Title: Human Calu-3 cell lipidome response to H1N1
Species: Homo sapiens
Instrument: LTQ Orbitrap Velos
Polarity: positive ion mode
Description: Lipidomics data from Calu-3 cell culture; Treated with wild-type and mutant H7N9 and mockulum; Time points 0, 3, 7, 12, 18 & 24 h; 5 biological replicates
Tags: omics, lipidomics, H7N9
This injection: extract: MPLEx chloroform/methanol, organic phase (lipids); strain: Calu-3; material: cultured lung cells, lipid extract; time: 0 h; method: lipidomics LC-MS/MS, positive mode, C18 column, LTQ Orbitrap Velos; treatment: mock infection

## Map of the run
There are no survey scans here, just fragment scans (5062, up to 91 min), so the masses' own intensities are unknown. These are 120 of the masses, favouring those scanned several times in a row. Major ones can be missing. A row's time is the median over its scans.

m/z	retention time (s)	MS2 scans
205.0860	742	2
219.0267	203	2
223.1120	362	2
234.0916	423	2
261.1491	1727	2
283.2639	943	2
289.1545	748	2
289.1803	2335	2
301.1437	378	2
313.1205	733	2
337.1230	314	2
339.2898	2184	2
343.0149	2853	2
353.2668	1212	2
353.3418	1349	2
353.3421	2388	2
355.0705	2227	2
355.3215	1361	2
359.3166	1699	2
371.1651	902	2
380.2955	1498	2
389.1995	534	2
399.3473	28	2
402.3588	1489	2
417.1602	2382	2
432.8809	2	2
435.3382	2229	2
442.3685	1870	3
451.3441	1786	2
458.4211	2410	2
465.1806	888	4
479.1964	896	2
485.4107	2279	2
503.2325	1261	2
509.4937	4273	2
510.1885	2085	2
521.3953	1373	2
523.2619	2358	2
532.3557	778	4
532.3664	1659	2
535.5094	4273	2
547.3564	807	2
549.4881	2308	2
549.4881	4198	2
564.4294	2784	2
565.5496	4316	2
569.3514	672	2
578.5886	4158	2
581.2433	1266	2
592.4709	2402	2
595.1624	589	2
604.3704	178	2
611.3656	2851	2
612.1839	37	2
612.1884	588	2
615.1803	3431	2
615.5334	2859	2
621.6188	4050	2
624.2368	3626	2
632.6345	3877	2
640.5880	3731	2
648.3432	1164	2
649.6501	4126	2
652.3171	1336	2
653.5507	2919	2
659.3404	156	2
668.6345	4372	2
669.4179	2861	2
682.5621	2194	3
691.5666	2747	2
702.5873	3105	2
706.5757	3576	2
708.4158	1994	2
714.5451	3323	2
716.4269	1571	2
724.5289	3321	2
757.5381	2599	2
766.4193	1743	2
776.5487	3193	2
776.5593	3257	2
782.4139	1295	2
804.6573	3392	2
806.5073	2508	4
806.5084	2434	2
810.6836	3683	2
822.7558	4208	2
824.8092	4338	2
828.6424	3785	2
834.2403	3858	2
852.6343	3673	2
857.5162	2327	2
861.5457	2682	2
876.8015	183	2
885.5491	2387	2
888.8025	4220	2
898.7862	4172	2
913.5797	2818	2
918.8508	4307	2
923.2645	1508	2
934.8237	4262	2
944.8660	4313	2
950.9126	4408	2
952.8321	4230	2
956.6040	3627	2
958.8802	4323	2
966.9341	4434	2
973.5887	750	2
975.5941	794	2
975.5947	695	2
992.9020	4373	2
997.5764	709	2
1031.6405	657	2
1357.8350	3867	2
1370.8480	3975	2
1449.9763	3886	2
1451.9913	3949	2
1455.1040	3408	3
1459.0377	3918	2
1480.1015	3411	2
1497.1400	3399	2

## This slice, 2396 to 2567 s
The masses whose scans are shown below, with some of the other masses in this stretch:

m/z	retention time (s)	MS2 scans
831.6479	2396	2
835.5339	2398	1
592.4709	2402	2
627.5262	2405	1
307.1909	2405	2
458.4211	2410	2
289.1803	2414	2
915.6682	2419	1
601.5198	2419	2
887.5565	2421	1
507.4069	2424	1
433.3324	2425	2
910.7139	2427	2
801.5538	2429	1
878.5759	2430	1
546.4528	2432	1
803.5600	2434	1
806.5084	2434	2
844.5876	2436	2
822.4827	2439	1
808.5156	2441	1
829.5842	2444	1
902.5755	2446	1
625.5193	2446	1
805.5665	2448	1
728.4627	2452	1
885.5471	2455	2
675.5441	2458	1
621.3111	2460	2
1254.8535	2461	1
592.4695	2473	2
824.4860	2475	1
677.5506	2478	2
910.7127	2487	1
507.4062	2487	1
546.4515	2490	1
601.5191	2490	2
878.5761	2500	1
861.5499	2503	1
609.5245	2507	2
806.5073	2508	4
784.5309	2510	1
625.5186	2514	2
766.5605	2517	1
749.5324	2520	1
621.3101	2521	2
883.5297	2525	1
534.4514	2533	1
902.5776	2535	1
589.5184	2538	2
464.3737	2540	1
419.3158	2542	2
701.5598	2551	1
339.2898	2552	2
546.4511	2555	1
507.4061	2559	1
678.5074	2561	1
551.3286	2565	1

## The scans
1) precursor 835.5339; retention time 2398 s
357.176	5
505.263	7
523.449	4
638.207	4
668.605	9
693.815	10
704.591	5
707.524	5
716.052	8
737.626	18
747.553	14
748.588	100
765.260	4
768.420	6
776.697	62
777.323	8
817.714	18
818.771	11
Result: Tentative composition C48H76NaO10+. This scan alone may not settle the call. Much of the strong signal is not assigned to this ion.

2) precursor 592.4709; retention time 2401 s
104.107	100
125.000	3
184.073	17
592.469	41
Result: [M+H]+ of LPC O-24:1, C32H66NO6P. Estimated probability 0.94.
Peak assignments: 592.469 precursor; 184.073 C5H15NO4P+; 104.107 C5H14NO+

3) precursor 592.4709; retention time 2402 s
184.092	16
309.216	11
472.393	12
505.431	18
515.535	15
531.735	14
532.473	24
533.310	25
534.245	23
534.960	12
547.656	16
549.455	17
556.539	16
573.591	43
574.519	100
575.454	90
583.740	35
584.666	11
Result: The ion is C32H67NO6P+. This scan alone may not settle the call.

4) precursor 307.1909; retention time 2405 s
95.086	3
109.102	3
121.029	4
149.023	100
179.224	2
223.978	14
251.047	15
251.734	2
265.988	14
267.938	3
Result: Ion C18H27O4+, likely [M+H]+ of C18H26O4; structure open. Estimated probability 0.98. Class: Benzene and substituted derivatives.
Chance of each structure for C18H26O4 [M+H]+: Dipentyl phthalate, CCCCCOC(=O)c1ccccc1C(=O)OCCCCC (28%); Decyl hydrogen phthalate, CCCCCCCCCCOC(=O)c1ccccc1C(=O)O (5%); Monoisodecyl phthalate, CC(C)CCCCCCCOC(=O)c1ccccc1C(=O)O (4%); 1-O-butyl 2-O-hexyl benzene-1,2-dicarboxylate, CCCCCCOC(=O)c1ccccc1C(=O)OCCCC (3%); not listed (60%)
Peak assignments: 149.023 C8H5O3+; 121.029 C7H5O2+

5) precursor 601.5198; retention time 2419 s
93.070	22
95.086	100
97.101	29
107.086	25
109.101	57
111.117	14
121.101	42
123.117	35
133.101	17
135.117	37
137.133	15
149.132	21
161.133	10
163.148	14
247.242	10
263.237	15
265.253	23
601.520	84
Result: Ion C39H69O4+, likely [M+H-H2O]+ of C39H70O5; structure open. Estimated probability 0.83.
Peak assignments: 601.520 precursor; 265.253 C18H33O+; 263.237 C18H31O+; 247.242 C18H31+; 163.148 C12H19+; 161.133 C12H17+; 149.132 C11H17+; 137.133 C10H17+; 135.117 C10H15+; 133.101 C10H13+; 123.117 C9H15+; 121.101 C9H13+; 111.117 C8H15+; 109.101 C8H13+; 107.086 C8H11+; 97.101 C7H13+; 95.086 C7H11+; 93.070 C7H9+

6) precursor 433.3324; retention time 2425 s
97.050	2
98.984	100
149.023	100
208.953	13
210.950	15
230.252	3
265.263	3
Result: Tentative composition C27H45O4+. Much of the strong signal is not assigned to this ion.

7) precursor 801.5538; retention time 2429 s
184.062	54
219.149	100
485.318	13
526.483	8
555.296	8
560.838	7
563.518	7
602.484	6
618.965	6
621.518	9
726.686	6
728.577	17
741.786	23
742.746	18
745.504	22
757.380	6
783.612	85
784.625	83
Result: Tentative composition C48H73N4O6+. This ion alone may not settle the call.

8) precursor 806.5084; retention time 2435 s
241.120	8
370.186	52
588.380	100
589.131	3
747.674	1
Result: Ion C48H69N3NaO6+, likely [M+Na]+ of C48H69N3O6; structure open. Estimated probability 0.75. Class: Benzene and substituted derivatives. This scan alone may not settle the call.
Peak assignments: 370.186 C19H27N2NaO4+•; 241.120 C14H18NaO2+

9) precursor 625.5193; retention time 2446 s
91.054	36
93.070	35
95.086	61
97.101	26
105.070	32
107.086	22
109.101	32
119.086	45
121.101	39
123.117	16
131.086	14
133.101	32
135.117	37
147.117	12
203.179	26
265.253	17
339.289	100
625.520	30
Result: Ion C41H69O4+, likely [M+H-H2O]+ of C41H70O5; structure open. Estimated probability 0.98. Class: Glycerolipids.
Peak assignments: 625.520 precursor; 339.289 C21H39O3+; 265.253 C18H33O+; 203.179 C15H23+; 147.117 C11H15+; 135.117 C10H15+; 133.101 C10H13+; 131.086 C10H11+; 123.117 C9H15+; 121.101 C9H13+; 119.086 C9H11+; 109.101 C8H13+; 107.086 C8H11+; 105.070 C8H9+; 97.101 C7H13+; 95.086 C7H11+; 93.070 C7H9+; 91.054 C7H7+

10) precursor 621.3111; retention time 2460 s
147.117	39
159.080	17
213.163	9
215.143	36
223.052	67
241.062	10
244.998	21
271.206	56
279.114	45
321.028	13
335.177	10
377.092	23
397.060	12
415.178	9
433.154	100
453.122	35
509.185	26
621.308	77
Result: Tentative composition C33H51O7P2+. Estimated probability 0.52.
Peak assignments: 621.308 precursor; 509.185 C25H35O7P2+; 453.122 C21H27O7P2+; 433.154 C19H31O7P2+; 415.178 C20H33O5P2+; 397.060 C17H19O7P2+; 377.092 C15H23O7P2+; 335.177 C19H28O3P+; 321.028 C11H15O7P2+; 279.114 C15H20O3P+; 271.206 C19H27O+; 244.998 C5H11O7P2+; 241.062 C11H14O4P+; 223.052 C11H12O3P+; 215.143 C15H19O+; 213.163 C16H21+; 159.080 C11H11O+; 147.117 C11H15+

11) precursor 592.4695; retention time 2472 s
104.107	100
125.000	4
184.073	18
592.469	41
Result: [M+H]+ of LPC O-24:1, C32H66NO6P. Estimated probability 0.94.
Peak assignments: 592.469 precursor; 184.073 C5H15NO4P+; 125.000 C2H6O4P+; 104.107 C5H14NO+

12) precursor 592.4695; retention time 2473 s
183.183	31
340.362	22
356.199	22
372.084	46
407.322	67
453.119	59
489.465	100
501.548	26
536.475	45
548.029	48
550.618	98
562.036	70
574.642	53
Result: The ion is C32H67NO6P+. This scan alone may not settle the call.

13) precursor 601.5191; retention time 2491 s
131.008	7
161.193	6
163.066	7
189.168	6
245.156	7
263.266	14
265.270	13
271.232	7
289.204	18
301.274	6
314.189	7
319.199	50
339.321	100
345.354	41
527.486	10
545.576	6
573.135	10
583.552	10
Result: Tentative composition C39H69O4+. This scan alone may not settle the call.

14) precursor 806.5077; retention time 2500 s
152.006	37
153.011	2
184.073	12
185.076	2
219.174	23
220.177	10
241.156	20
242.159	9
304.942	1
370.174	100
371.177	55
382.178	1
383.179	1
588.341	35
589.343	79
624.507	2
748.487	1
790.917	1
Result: Ion C48H69N3NaO6+, likely [M+Na]+ of C48H69N3O6; structure open. Estimated probability 0.73.
Chance of each structure for C48H69N3O6 [M+Na]+: Irganox 3114, CC(C)(C)c1cc(Cn2c(=O)n(Cc3cc(C(C)(C)C)c(O)c(C(C)(C)C)c3)c(=O)n(Cc3cc(C(C)(C)C)c(O)c(C(C)(C)C)c3)c2=O)cc(C(C)(C)C)c1O (20%); CC(C)Cc1cc(Cn2c(=O)n(Cc3cc(CC(C)C)c(O)c(C(C)(C)C)c3)c(=O)n(Cc3cc(CC(C)C)c(O)c(C(C)(C)C)c3)c2=O)cc(C(C)(C)C)c1O (3%); CC(C)(C)c1cc(Cn2c(=O)n(Cc3cc(C(C)(C)C)cc(C(C)(C)C)c3O)c(=O)n(Cc3cc(C(C)(C)C)cc(C(C)(C)C)c3O)c2=O)c(O)c(C(C)(C)C)c1 (in silico) (3%); not listed (74%)
Peak assignments: 589.343 C37H46N2NaO3+; 370.174 C18H25N3NaO4+; 219.174 C15H23O+; 152.006 C3H3N3NaO3+

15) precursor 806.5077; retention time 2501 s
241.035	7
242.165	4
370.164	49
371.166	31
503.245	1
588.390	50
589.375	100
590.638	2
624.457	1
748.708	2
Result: Tentative composition C48H69N3NaO6+. This scan alone may not settle the call. Estimated probability 0.72.
Chance of each structure for C48H69N3O6 [M+Na]+: Irganox 3114, CC(C)(C)c1cc(Cn2c(=O)n(Cc3cc(C(C)(C)C)c(O)c(C(C)(C)C)c3)c(=O)n(Cc3cc(C(C)(C)C)c(O)c(C(C)(C)C)c3)c2=O)cc(C(C)(C)C)c1O (12%); not listed (88%)
Peak assignments: 371.166 C25H23O3+

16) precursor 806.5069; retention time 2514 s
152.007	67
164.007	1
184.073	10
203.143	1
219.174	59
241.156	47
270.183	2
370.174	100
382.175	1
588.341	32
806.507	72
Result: [M+Na]+ of C48H69N3O6; a weak lead is CC(C)Cc1cc(Cn2c(=O)n(Cc3cc(CC(C)C)c(O)c(C(C)(C)C)c3)c(=O)n(Cc3cc(CC(C)C)c(O)c(C(C)(C)C)c3)c2=O)cc(C(C)(C)C)c1O or something close to it. Estimated probability 0.50. Class: Benzene and substituted derivatives.
Peak assignments: 806.507 precursor; 588.341 C33H47N3NaO5+; 370.174 C18H25N3NaO4+; 241.156 C15H22NaO+; 219.174 C15H23O+; 152.007 C3H3N3NaO3+

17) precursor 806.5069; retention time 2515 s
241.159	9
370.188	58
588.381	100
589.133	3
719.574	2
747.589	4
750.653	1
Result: Ion C48H69N3NaO6+, likely [M+Na]+ of C48H69N3O6; structure open. Estimated probability 0.75. Class: Benzene and substituted derivatives. This scan alone may not settle the call.
Peak assignments: 370.188 C22H25N3NaO+; 241.159 C17H21O+

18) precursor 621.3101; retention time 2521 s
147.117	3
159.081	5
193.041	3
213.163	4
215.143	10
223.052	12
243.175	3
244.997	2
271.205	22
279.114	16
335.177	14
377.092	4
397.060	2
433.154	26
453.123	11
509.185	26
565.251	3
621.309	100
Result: Ion C33H51O7P2+, likely [M+H]+ of C33H50O7P2; structure open. Estimated probability 0.96. Class: Benzene and substituted derivatives.
Peak assignments: 621.309 precursor; 509.185 C25H35O7P2+; 453.123 C21H27O7P2+; 433.154 C19H31O7P2+; 397.060 C17H19O7P2+; 377.092 C15H23O7P2+; 335.177 C19H28O3P+; 279.114 C15H20O3P+; 271.205 C19H27O+; 244.997 C5H11O7P2+; 243.175 C17H23O+; 223.052 C11H12O3P+; 215.143 C15H19O+; 213.163 C16H21+; 159.081 C11H11O+; 147.117 C11H15+

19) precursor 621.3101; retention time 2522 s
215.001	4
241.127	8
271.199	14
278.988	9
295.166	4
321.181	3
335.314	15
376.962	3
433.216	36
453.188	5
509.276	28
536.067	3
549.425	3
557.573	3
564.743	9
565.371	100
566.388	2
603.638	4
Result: The ion is C33H51O7P2+. This scan alone may not settle the call.

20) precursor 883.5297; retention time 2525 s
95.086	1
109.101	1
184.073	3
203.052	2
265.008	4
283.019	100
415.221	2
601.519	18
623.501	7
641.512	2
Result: Ion C45H81NaO13P+, likely [M+Na]+ of C45H81O13P; structure open. Estimated probability 0.97. Class: Glycerophospholipids.
Peak assignments: 283.019 C6H13NaO9P+

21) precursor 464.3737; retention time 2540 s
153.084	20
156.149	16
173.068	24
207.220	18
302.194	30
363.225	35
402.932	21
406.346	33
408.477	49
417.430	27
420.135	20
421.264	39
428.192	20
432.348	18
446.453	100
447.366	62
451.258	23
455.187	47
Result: Tentative composition C28H50NO4+. This scan alone may not settle the call.

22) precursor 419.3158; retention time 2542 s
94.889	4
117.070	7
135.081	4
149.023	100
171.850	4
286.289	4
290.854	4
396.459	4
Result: Ion C26H43O4+, likely [M+H]+ of C26H42O4; structure open. Estimated probability 0.74. Class: Benzene and substituted derivatives.
Chance of each structure for C26H42O4 [M+H]+: Diisononyl phthalate, CC(C)CCCCCCOC(=O)c1ccccc1C(=O)OCCCCCCC(C)C (22%); Octyl decyl phthalate, CCCCCCCCCCOC(=O)c1ccccc1C(=O)OCCCCCCCC (6%); 1-O-dodecyl 2-O-(4-methylpentyl) benzene-1,2-dicarboxylate, CCCCCCCCCCCCOC(=O)c1ccccc1C(=O)OCCCC(C)C (4%); Dinonyl phthalate, CCCCCCCCCOC(=O)c1ccccc1C(=O)OCCCCCCCCC (4%); Di(2-nonyl) phthalate, CCCCCCCC(C)OC(=O)c1ccccc1C(=O)OC(C)CCCCCCC (3%); not listed (61%)
Peak assignments: 149.023 C8H5O3+; 135.081 C9H11O+; 117.070 C9H9+

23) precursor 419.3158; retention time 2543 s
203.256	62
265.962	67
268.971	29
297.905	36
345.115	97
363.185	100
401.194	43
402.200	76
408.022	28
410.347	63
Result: Tentative composition C26H43O4+.

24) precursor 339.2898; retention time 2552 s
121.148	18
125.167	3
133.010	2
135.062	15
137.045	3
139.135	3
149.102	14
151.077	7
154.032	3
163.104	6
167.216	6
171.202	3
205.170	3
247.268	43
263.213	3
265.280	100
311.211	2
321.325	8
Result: The ion is C21H39O3+. This scan alone may not settle the call. Much of the strong signal is not assigned to this ion.

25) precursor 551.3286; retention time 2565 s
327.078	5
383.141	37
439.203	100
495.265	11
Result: Tentatively bis(2,4-ditert-butylphenyl) phenyl phosphate, CC(C)(C)c1ccc(OP(=O)(Oc2ccccc2)Oc2ccc(C(C)(C)C)cc2C(C)(C)C)c(C(C)(C)C)c1 (C34H47O4P, [M+H]+). Estimated probability 0.55. Class: Organic phosphoric acids and derivatives.
Chance of each structure for C34H47O4P [M+H]+: bis(2,4-ditert-butylphenyl) phenyl phosphate, CC(C)(C)c1ccc(OP(=O)(Oc2ccccc2)Oc2ccc(C(C)(C)C)cc2C(C)(C)C)c(C(C)(C)C)c1 (55%); not listed (45%)
Peak assignments: 495.265 C30H40O4P+; 439.203 C26H32O4P+; 383.141 C22H24O4P+; 327.078 C18H16O4P+

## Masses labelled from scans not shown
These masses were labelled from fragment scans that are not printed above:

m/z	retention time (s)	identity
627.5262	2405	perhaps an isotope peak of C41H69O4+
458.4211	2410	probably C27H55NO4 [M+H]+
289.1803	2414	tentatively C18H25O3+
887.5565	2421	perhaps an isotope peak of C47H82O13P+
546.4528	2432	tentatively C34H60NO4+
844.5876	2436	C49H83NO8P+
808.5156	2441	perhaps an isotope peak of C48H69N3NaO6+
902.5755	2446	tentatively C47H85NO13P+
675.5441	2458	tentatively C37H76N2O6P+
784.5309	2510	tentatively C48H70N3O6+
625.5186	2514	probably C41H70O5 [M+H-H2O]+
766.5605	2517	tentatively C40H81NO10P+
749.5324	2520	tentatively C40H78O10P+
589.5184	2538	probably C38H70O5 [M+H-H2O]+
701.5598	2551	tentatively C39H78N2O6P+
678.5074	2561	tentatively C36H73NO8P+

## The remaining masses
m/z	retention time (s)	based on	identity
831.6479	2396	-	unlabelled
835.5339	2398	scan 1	tentatively C48H76NaO10+ (the spectrum may be mixed)
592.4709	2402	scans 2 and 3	LPC O-24:1, C32H66NO6P [M+H]+
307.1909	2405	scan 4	probably C18H26O4 [M+H]+
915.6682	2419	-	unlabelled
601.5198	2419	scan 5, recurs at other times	probably C39H70O5 [M+H-H2O]+ (perhaps background, or a peak's tail)
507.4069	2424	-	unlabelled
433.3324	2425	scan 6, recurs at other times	tentatively C27H45O4+ (the spectrum may be mixed) (perhaps background, or a peak's tail)
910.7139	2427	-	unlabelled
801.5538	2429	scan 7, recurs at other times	tentatively C48H73N4O6+ (perhaps background, or a peak's tail)
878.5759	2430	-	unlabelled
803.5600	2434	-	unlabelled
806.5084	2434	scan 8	probably C48H69N3O6 [M+Na]+
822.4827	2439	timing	probably [M+K]+ of the molecule that gives 806.5084 (C48H69N3O6)
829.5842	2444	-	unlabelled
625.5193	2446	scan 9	probably C41H70O5 [M+H-H2O]+
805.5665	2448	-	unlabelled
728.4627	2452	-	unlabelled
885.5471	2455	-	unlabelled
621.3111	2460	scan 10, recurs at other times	tentatively C33H51O7P2+ (perhaps background, or a peak's tail)
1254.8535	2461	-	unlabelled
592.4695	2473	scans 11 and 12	LPC O-24:1, C32H66NO6P [M+H]+
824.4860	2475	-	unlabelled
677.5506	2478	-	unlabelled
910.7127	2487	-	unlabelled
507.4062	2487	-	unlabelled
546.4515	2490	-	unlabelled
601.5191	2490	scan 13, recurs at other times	tentatively C39H69O4+ (perhaps background, or a peak's tail)
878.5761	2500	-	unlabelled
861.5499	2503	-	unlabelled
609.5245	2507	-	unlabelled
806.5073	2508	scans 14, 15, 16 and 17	tentatively CC(C)Cc1cc(Cn2c(=O)n(Cc3cc(CC(C)C)c(O)c(C(C)(C)C)c3)c(=O)n(Cc3cc(CC(C)C)c(O)c(C(C)(C)C)c3)c2=O)cc(C(C)(C)C)c1O or an isomer, C48H69N3O6 [M+Na]+, usually a lab contaminant
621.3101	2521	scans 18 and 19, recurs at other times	probably C33H50O7P2 [M+H]+ (perhaps background, or a peak's tail)
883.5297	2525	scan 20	probably C45H81O13P [M+Na]+
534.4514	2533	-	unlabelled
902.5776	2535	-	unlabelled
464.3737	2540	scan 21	tentatively C28H50NO4+
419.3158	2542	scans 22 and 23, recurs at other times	probably C26H42O4 [M+H]+ (perhaps background, or a peak's tail)
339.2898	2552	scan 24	probably C21H39O3+ (the spectrum may be mixed)
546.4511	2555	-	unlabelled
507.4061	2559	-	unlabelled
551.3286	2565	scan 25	tentatively bis(2,4-ditert-butylphenyl) phenyl phosphate, C34H47O4P [M+H]+, usually a lab contaminant

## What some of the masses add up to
- At 2434 s, 2 masses probably come from one molecule, C48H69N3O6: 806.5084 [M+Na]+ and 822.4827 [M+K]+.